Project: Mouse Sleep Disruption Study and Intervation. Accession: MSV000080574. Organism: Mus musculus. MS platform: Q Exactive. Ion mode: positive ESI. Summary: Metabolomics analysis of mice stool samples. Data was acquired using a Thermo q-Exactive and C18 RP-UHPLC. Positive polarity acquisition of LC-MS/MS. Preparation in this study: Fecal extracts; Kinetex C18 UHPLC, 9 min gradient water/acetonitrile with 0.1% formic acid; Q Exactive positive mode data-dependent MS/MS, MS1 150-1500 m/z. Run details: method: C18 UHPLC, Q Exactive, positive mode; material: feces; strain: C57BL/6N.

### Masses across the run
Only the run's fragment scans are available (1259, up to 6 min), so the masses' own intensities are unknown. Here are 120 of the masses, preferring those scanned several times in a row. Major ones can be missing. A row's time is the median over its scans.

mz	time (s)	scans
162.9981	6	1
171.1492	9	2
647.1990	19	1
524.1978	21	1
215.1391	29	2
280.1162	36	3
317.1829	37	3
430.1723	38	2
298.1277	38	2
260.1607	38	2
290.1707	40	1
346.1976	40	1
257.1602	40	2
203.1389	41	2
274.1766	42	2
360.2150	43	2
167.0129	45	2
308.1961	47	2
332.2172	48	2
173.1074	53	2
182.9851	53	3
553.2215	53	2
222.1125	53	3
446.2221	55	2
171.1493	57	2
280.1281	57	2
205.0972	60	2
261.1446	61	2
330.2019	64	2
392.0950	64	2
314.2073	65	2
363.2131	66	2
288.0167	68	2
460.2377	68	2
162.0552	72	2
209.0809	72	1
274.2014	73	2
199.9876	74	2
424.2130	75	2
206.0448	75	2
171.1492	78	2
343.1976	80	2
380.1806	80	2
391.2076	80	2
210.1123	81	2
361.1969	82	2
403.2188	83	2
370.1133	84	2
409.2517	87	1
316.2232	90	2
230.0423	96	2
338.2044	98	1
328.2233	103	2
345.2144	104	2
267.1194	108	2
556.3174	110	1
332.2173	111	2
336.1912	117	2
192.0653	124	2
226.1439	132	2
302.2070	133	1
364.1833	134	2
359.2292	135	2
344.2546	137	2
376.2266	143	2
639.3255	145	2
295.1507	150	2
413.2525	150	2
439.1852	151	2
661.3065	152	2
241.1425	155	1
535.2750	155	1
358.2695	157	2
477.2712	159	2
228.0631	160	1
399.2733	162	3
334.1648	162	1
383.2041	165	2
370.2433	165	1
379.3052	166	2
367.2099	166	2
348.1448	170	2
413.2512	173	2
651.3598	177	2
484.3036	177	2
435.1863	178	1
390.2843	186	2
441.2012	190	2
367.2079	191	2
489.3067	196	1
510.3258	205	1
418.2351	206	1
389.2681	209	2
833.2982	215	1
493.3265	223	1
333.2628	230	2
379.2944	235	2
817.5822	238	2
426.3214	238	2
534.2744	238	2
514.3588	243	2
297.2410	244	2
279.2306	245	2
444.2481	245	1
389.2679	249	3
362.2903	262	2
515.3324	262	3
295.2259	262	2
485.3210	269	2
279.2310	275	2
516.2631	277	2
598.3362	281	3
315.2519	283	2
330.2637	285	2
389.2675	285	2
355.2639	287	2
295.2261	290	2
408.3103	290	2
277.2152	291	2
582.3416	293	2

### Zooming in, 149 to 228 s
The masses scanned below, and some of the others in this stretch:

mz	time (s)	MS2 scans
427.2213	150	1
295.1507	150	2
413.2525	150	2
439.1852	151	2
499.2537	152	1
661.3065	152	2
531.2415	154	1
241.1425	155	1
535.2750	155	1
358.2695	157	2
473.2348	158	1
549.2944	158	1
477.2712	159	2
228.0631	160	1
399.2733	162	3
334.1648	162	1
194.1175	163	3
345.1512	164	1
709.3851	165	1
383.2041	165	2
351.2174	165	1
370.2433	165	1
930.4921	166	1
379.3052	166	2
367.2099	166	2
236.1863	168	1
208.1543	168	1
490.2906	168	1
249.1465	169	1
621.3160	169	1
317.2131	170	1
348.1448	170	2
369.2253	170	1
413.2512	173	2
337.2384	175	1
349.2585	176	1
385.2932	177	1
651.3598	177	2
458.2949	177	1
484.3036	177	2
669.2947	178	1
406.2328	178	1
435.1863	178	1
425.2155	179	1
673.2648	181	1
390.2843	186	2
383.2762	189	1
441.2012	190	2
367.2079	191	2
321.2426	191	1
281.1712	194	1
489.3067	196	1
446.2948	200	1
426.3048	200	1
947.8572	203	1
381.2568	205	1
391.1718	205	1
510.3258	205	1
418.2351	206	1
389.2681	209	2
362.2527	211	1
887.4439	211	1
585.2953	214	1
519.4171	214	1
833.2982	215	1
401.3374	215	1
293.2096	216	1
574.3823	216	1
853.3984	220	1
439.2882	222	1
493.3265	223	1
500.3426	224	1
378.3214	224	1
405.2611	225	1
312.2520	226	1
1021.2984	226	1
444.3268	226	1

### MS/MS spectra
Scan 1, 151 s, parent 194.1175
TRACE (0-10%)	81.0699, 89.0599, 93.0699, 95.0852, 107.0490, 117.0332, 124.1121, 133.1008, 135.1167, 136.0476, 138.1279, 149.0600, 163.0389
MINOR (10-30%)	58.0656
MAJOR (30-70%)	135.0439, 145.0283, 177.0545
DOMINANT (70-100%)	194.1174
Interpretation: Best ion formula, uncertain: C11H16NO2+.

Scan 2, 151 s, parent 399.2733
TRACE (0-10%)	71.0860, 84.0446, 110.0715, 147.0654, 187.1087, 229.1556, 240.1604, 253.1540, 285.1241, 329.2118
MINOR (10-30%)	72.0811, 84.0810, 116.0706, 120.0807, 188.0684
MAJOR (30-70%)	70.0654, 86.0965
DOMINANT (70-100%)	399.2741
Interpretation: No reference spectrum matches. No formula scored well. Fragments with one fitting formula: 120.0807 C8H10N+, 116.0706 C5H10NO2+, 86.0965 C5H12N+, 84.0810 C5H10N+, 84.0446 C4H6NO+, 72.0811 C4H10N+, 71.0860 C5H11+, 70.0654 C4H8N+.

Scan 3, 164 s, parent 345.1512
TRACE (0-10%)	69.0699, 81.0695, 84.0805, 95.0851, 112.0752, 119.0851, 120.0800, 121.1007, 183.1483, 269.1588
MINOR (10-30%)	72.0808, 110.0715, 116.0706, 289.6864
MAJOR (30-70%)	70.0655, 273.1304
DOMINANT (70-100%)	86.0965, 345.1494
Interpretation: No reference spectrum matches. No formula scored well. Fragments with one fitting formula: 121.1007 C9H13+, 120.0800 C8H10N+, 119.0851 C9H11+, 116.0706 C5H10NO2+, 95.0851 C7H11+, 86.0965 C5H12N+, 84.0805 C5H10N+, 81.0695 C6H9+, 72.0808 C4H10N+, 70.0655 C4H8N+, 69.0699 C5H9+.

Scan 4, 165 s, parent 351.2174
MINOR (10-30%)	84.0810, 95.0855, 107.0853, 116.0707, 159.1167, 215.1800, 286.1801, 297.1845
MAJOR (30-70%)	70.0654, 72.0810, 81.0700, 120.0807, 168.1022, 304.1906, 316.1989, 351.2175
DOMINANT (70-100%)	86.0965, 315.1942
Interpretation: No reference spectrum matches. No formula scored well. Fragments with one fitting formula: 159.1167 C12H15+, 120.0807 C8H10N+, 116.0707 C5H10NO2+, 107.0853 C8H11+, 95.0855 C7H11+, 86.0965 C5H12N+, 84.0810 C5H10N+, 81.0700 C6H9+, 72.0810 C4H10N+, 70.0654 C4H8N+.

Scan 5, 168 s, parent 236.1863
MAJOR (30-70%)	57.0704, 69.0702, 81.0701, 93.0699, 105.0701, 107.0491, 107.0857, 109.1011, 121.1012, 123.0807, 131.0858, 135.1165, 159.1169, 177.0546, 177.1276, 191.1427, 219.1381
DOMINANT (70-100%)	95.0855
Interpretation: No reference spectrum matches. No formula scored well. Fragments with one fitting formula: 57.0704 C4H9+.

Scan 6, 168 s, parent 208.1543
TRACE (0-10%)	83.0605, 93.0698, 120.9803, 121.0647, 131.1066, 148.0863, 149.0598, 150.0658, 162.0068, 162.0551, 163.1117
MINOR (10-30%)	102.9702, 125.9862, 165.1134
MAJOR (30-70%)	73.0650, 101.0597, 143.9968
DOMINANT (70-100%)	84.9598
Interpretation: Likely formula C9H18O4 ([M+NH4]+, ion C9H22NO4+). Much of the strong signal is not assigned to this ion.

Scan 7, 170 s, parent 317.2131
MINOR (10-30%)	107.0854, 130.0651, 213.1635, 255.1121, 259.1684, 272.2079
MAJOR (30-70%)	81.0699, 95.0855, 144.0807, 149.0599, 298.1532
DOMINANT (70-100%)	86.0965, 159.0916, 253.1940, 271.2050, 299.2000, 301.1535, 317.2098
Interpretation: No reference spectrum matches. No formula scored well. Fragments with one fitting formula: 107.0854 C8H11+, 95.0855 C7H11+, 86.0965 C5H12N+, 81.0699 C6H9+.

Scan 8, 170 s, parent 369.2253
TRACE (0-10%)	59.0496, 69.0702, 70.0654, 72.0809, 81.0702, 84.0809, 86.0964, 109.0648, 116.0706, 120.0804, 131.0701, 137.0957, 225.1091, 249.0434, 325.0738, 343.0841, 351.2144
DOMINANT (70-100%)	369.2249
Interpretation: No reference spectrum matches. No formula scored well. Mass differences fit H2O to 351.2144. Fragments with one fitting formula: 120.0804 C8H10N+, 116.0706 C5H10NO2+, 86.0964 C5H12N+, 84.0809 C5H10N+, 81.0702 C6H9+, 72.0809 C4H10N+, 70.0654 C4H8N+, 69.0702 C5H9+, 59.0496 C3H7O+.

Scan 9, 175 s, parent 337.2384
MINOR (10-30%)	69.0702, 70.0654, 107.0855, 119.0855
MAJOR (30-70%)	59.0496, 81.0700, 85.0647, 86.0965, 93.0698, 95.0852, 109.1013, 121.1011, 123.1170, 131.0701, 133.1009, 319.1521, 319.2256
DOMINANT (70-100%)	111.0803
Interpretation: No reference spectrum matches. No formula scored well. Fragments with one fitting formula: 133.1009 C10H13+, 123.1170 C9H15+, 121.1011 C9H13+, 119.0855 C9H11+, 109.1013 C8H13+, 107.0855 C8H11+, 95.0852 C7H11+, 93.0698 C7H9+, 86.0965 C5H12N+, 81.0700 C6H9+, 70.0654 C4H8N+, 69.0702 C5H9+, 59.0496 C3H7O+.

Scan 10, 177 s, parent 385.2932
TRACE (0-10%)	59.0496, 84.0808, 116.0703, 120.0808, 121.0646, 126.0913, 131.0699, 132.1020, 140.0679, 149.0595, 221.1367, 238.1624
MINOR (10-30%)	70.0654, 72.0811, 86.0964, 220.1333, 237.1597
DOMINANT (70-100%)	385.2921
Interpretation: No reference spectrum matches. No formula scored well. Fragments with one fitting formula: 120.0808 C8H10N+, 116.0703 C5H10NO2+, 86.0964 C5H12N+, 84.0808 C5H10N+, 72.0811 C4H10N+, 70.0654 C4H8N+, 59.0496 C3H7O+.

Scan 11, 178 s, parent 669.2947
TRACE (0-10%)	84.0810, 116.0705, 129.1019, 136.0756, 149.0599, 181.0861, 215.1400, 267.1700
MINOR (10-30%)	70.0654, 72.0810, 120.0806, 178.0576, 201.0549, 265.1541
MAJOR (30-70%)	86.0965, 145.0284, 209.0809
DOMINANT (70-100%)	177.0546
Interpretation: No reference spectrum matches. No formula scored well. Fragments with one fitting formula: 120.0806 C8H10N+, 116.0705 C5H10NO2+, 86.0965 C5H12N+, 84.0810 C5H10N+, 72.0810 C4H10N+, 70.0654 C4H8N+.

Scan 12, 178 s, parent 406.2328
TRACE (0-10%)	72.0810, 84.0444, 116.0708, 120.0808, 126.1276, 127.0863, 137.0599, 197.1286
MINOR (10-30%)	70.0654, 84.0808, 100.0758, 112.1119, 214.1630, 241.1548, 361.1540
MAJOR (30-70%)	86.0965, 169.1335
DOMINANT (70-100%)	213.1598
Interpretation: Likely formula C21H31N3O5 ([M+H]+, ion C21H32N3O5+). (p = 0.76).
Assigned peaks:
  241.1548 C12H21N2O3+
  213.1598 C11H21N2O2+
  197.1286 C10H17N2O2+
  169.1335 C9H17N2O+
  137.0599 C8H9O2+
  127.0863 C6H11N2O+
  126.1276 C8H16N+
  120.0808 C8H10N+
  116.0708 C5H10NO2+
  112.1119 C7H14N+
  100.0758 C5H10NO+
  86.0965 C5H12N+
  84.0808 C5H10N+
  84.0444 C4H6NO+
  72.0810 C4H10N+
  70.0654 C4H8N+

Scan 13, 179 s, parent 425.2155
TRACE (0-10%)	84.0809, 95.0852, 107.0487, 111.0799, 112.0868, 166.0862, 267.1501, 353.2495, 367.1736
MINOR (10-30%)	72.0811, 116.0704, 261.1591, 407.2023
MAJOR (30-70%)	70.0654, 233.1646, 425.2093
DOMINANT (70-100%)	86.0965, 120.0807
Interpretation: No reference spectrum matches. No formula scored well. Fragments with one fitting formula: 120.0807 C8H10N+, 116.0704 C5H10NO2+, 95.0852 C7H11+, 86.0965 C5H12N+, 84.0809 C5H10N+, 72.0811 C4H10N+, 70.0654 C4H8N+.

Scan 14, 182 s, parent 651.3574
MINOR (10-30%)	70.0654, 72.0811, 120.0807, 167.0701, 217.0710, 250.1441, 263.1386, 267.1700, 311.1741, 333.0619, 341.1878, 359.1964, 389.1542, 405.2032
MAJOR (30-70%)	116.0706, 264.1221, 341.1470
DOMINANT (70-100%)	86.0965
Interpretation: Likely formula C32H50N4O10 ([M+H]+, ion C32H51N4O10+). This scan alone may not settle the call. (p = 0.80).
Assigned peaks:
  405.2032 C21H29N2O6+
  389.1542 C16H25N2O9+
  359.1964 C20H27N2O4+
  311.1741 C19H23N2O2+
  267.1700 C14H23N2O3+
  264.1221 C14H18NO4+
  263.1386 C14H19N2O3+
  250.1441 C14H20NO3+
  167.0701 C9H11O3+
  120.0807 C8H10N+
  116.0706 C5H10NO2+
  86.0965 C5H12N+
  72.0811 C4H10N+
  70.0654 C4H8N+

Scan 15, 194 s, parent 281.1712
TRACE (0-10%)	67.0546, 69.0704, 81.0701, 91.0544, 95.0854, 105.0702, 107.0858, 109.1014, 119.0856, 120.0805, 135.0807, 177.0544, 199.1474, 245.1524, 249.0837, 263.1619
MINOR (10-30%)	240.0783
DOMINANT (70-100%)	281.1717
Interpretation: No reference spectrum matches. No formula scored well. Mass differences fit H2O to 263.1619. Fragments with one fitting formula: 109.1014 C8H13+, 95.0854 C7H11+, 81.0701 C6H9+, 69.0704 C5H9+, 67.0546 C5H7+.

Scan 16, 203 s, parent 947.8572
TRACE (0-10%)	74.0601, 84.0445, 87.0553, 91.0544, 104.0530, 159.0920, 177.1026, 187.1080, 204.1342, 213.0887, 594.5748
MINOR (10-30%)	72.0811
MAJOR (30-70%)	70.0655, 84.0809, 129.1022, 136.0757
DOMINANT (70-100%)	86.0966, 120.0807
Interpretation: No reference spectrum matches. No formula scored well. Fragments with one fitting formula: 120.0807 C8H10N+, 91.0544 C7H7+, 87.0553 C3H7N2O+, 86.0966 C5H12N+, 84.0809 C5H10N+, 84.0445 C4H6NO+, 74.0601 C3H8NO+, 72.0811 C4H10N+, 70.0655 C4H8N+.

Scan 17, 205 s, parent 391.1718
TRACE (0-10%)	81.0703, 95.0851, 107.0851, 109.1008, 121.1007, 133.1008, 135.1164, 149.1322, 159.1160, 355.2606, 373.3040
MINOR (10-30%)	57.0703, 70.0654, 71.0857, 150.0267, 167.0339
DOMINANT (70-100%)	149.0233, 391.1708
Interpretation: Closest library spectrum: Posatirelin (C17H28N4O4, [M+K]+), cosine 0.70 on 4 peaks; too weak to name it. Formula candidates: C16H27N2O9+ 0.12. Fragments with one fitting formula: 159.1160 C12H15+, 149.1322 C11H17+, 135.1164 C10H15+, 133.1008 C10H13+, 121.1007 C9H13+, 109.1008 C8H13+, 107.0851 C8H11+, 95.0851 C7H11+, 81.0703 C6H9+, 71.0857 C5H11+, 70.0654 C4H8N+, 57.0703 C4H9+.

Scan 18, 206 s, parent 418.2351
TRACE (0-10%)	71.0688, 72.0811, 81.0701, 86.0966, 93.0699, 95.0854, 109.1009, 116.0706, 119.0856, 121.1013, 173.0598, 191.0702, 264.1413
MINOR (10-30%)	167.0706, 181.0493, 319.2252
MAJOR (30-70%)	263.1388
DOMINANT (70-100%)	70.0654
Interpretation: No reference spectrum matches. No formula scored well. Fragments with one fitting formula: 116.0706 C5H10NO2+, 93.0699 C7H9+, 86.0966 C5H12N+, 81.0701 C6H9+, 72.0811 C4H10N+, 70.0654 C4H8N+.

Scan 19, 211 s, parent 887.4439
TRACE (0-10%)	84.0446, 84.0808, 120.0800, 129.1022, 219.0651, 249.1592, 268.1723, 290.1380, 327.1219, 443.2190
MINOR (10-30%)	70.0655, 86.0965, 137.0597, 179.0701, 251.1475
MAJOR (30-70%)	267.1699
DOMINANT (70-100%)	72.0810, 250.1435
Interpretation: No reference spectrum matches. No formula scored well. Fragments with one fitting formula: 86.0965 C5H12N+, 84.0446 C4H6NO+, 72.0810 C4H10N+, 70.0655 C4H8N+.

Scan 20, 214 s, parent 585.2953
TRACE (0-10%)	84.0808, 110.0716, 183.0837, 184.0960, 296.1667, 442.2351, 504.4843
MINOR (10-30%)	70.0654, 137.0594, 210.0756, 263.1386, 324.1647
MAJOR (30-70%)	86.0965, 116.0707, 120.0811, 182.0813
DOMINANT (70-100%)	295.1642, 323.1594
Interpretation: Likely formula C30H40N4O8 ([M+H]+, ion C30H41N4O8+). (p = 0.76).
Assigned peaks:
  323.1594 C16H23N2O5+
  295.1642 C15H23N2O4+
  263.1386 C14H19N2O3+
  210.0756 C10H12NO4+
  184.0960 C9H14NO3+
  182.0813 C9H12NO3+
  137.0594 C8H9O2+
  120.0811 C8H10N+
  116.0707 C5H10NO2+
  110.0716 C5H8N3+
  86.0965 C5H12N+
  84.0808 C5H10N+
  70.0654 C4H8N+

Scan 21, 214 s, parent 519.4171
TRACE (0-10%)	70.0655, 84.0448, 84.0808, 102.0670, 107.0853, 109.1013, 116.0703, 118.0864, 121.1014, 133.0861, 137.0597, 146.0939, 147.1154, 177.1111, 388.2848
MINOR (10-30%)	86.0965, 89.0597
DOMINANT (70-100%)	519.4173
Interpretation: Best ion formula, uncertain: C31H55N2O4+. This scan alone may not settle the call. (p = 0.79).
Assigned peaks:
  519.4173 precursor
  388.2848 C24H38NO3+
  137.0597 C8H9O2+
  121.1014 C9H13+
  118.0864 C5H12NO2+
  116.0703 C5H10NO2+
  109.1013 C8H13+
  107.0853 C8H11+
  86.0965 C5H12N+
  84.0808 C5H10N+
  84.0448 C4H6NO+
  70.0655 C4H8N+

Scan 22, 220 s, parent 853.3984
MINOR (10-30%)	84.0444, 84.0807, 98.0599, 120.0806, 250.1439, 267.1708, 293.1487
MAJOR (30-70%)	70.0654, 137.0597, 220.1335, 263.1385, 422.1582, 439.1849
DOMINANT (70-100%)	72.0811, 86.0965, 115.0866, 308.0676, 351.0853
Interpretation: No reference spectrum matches. No formula scored well. Fragments with one fitting formula: 120.0806 C8H10N+, 115.0866 C5H11N2O+, 86.0965 C5H12N+, 84.0807 C5H10N+, 84.0444 C4H6NO+, 72.0811 C4H10N+, 70.0654 C4H8N+.

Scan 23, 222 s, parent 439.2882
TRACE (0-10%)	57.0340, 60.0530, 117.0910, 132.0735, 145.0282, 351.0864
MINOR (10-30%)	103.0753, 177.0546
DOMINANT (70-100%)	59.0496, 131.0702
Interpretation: Likely formula C21H42O9 ([M+H]+, ion C21H43O9+). (p = 0.86). Class: Organooxygen compounds.
Possible structures for C21H42O9 [M+H]+ (probability):
  CC(O)COC(C)COC(C)COC(C)COC(C)COC(C)COC(C)C(=O)O (in silico), p=0.15
  CC(O)COC(C)COC(C)COC(C)COC(C)COC(C)COCCC(=O)O, p=0.09
  other, p=0.76
Assigned peaks:
  177.0546 C10H9O3+
  145.0282 C9H5O2+
  131.0702 C6H11O3+
  117.0910 C6H13O2+
  103.0753 C5H11O2+
  59.0496 C3H7O+

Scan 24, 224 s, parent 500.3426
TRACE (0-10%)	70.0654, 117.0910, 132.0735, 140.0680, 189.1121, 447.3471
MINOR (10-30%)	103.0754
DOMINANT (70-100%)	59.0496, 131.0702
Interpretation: Likely formula C23H46O10 ([M+NH4]+, ion C23H50NO10+). (p = 0.79).
Assigned peaks:
  189.1121 C9H17O4+
  131.0702 C6H11O3+
  117.0910 C6H13O2+
  103.0754 C5H11O2+
  59.0496 C3H7O+

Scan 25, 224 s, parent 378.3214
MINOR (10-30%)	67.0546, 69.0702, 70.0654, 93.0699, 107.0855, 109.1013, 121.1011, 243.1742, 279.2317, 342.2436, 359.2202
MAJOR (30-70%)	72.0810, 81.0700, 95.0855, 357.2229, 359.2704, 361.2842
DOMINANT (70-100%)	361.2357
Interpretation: Best ion formula, uncertain: C20H44NO5+. This scan alone may not settle the call. (p = 0.76).
Assigned peaks:
  279.2317 C18H31O2+
  121.1011 C9H13+
  109.1013 C8H13+
  107.0855 C8H11+
  95.0855 C7H11+
  93.0699 C7H9+
  81.0700 C6H9+
  69.0702 C5H9+
  67.0546 C5H7+

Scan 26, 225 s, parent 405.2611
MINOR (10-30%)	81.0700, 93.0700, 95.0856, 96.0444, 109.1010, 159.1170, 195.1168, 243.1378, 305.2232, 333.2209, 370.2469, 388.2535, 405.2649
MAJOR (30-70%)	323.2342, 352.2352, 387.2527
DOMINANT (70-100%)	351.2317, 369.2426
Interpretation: Best ion formula, uncertain: C24H37O5+. (p = 0.79). Class: Steroids and steroid derivatives.
Possible structures for C24H36O5 [M+H]+ (probability):
  7beta-hydroxy-3,12-dioxo-5beta-cholan-24-oate, CC(CCC(=O)O)C1CCC2C3C(O)CC4CC(=O)CCC4(C)C3CC(=O)C12C, p=0.05
  3alpha-Hydroxy-11,12-dioxo-5beta-cholan-24-oic Acid, CC(CCC(=O)O)C1CCC2C3CCC4CC(O)CCC4(C)C3C(=O)C(=O)C12C, p=0.04
  2beta,3beta-Dihydroxy-6-oxo-5alpha-chol-7-en-24-oic acid, CC(CCC(=O)O)C1CCC2C3=CC(=O)C4CC(O)C(O)CC4(C)C3CCC21C, p=0.04
  other, p=0.87
Assigned peaks:
  405.2649 precursor
  387.2527 C24H35O4+ (loss of H2O)
  369.2426 C24H33O3+ (loss of 2 H2O)
  351.2317 C24H31O2+ (loss of 3 H2O)
  333.2209 C24H29O+
  243.1378 C16H19O2+
  195.1168 C15H15+
  159.1170 C12H15+
  109.1010 C8H13+
  95.0856 C7H11+
  93.0700 C7H9+
  81.0700 C6H9+

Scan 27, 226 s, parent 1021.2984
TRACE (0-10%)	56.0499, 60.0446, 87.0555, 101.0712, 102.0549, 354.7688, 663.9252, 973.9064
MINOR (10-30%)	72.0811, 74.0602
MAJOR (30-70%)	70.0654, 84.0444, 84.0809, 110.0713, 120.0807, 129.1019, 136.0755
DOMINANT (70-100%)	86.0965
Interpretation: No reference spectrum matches. No formula scored well. Fragments with one fitting formula: 120.0807 C8H10N+, 102.0549 C4H8NO2+, 101.0712 C4H9N2O+, 87.0555 C3H7N2O+, 86.0965 C5H12N+, 84.0809 C5H10N+, 84.0444 C4H6NO+, 74.0602 C3H8NO+, 72.0811 C4H10N+, 70.0654 C4H8N+, 60.0446 C2H6NO+, 56.0499 C3H6N+.

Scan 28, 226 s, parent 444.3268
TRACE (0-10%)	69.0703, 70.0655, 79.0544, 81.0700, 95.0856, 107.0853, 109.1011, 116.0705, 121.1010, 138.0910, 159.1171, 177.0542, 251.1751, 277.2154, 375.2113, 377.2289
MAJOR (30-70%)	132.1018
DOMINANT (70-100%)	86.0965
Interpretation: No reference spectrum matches. No formula scored well. Fragments with one fitting formula: 107.0853 C8H11+, 86.0965 C5H12N+, 81.0700 C6H9+.

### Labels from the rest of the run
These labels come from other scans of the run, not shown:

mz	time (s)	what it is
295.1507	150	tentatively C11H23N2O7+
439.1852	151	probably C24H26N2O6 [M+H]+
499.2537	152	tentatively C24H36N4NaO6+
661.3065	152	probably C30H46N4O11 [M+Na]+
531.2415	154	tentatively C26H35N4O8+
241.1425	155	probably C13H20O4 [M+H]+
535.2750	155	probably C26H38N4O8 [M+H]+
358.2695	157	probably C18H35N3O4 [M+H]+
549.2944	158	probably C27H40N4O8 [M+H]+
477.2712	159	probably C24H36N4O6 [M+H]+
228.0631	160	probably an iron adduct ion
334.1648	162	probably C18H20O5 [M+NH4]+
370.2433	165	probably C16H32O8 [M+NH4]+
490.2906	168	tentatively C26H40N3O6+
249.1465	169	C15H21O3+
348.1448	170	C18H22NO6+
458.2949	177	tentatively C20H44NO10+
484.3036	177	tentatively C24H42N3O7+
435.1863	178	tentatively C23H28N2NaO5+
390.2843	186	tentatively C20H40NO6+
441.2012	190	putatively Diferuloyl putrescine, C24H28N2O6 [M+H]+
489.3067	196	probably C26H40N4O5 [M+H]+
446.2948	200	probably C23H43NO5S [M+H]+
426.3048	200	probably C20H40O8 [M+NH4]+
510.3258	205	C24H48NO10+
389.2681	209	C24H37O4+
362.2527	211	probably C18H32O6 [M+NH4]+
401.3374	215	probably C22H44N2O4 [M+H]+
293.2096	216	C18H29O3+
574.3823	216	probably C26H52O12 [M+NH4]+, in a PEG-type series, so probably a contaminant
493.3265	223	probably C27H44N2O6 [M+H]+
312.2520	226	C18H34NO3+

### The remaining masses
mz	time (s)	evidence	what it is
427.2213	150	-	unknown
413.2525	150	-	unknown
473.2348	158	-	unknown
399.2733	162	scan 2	unknown
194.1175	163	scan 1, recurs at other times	tentatively C11H16NO2+ (perhaps background, or a peak's tail)
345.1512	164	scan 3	unknown
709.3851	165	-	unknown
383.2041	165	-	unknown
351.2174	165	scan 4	unknown
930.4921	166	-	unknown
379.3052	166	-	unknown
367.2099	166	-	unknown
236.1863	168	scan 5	unknown
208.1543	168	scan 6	probably C9H18O4 [M+NH4]+ (the spectrum may be mixed)
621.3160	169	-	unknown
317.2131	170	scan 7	unknown
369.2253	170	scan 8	unknown
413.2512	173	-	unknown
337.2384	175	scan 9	unknown
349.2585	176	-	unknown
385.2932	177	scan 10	unknown
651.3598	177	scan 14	probably C32H50N4O10 [M+H]+
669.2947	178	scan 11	unknown
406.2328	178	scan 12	probably C21H31N3O5 [M+H]+
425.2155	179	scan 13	unknown
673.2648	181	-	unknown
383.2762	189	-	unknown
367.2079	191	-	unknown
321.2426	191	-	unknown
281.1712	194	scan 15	unknown
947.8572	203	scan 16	unknown
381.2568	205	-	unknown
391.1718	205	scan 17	unknown
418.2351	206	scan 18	unknown
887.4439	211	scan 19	unknown
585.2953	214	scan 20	probably C30H40N4O8 [M+H]+
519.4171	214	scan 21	tentatively C31H55N2O4+
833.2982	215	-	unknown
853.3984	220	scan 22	unknown
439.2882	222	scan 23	probably C21H42O9 [M+H]+
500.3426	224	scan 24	probably C23H46O10 [M+NH4]+
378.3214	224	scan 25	tentatively C20H44NO5+
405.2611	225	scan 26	tentatively C24H37O5+
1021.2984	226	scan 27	unknown
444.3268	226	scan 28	unknown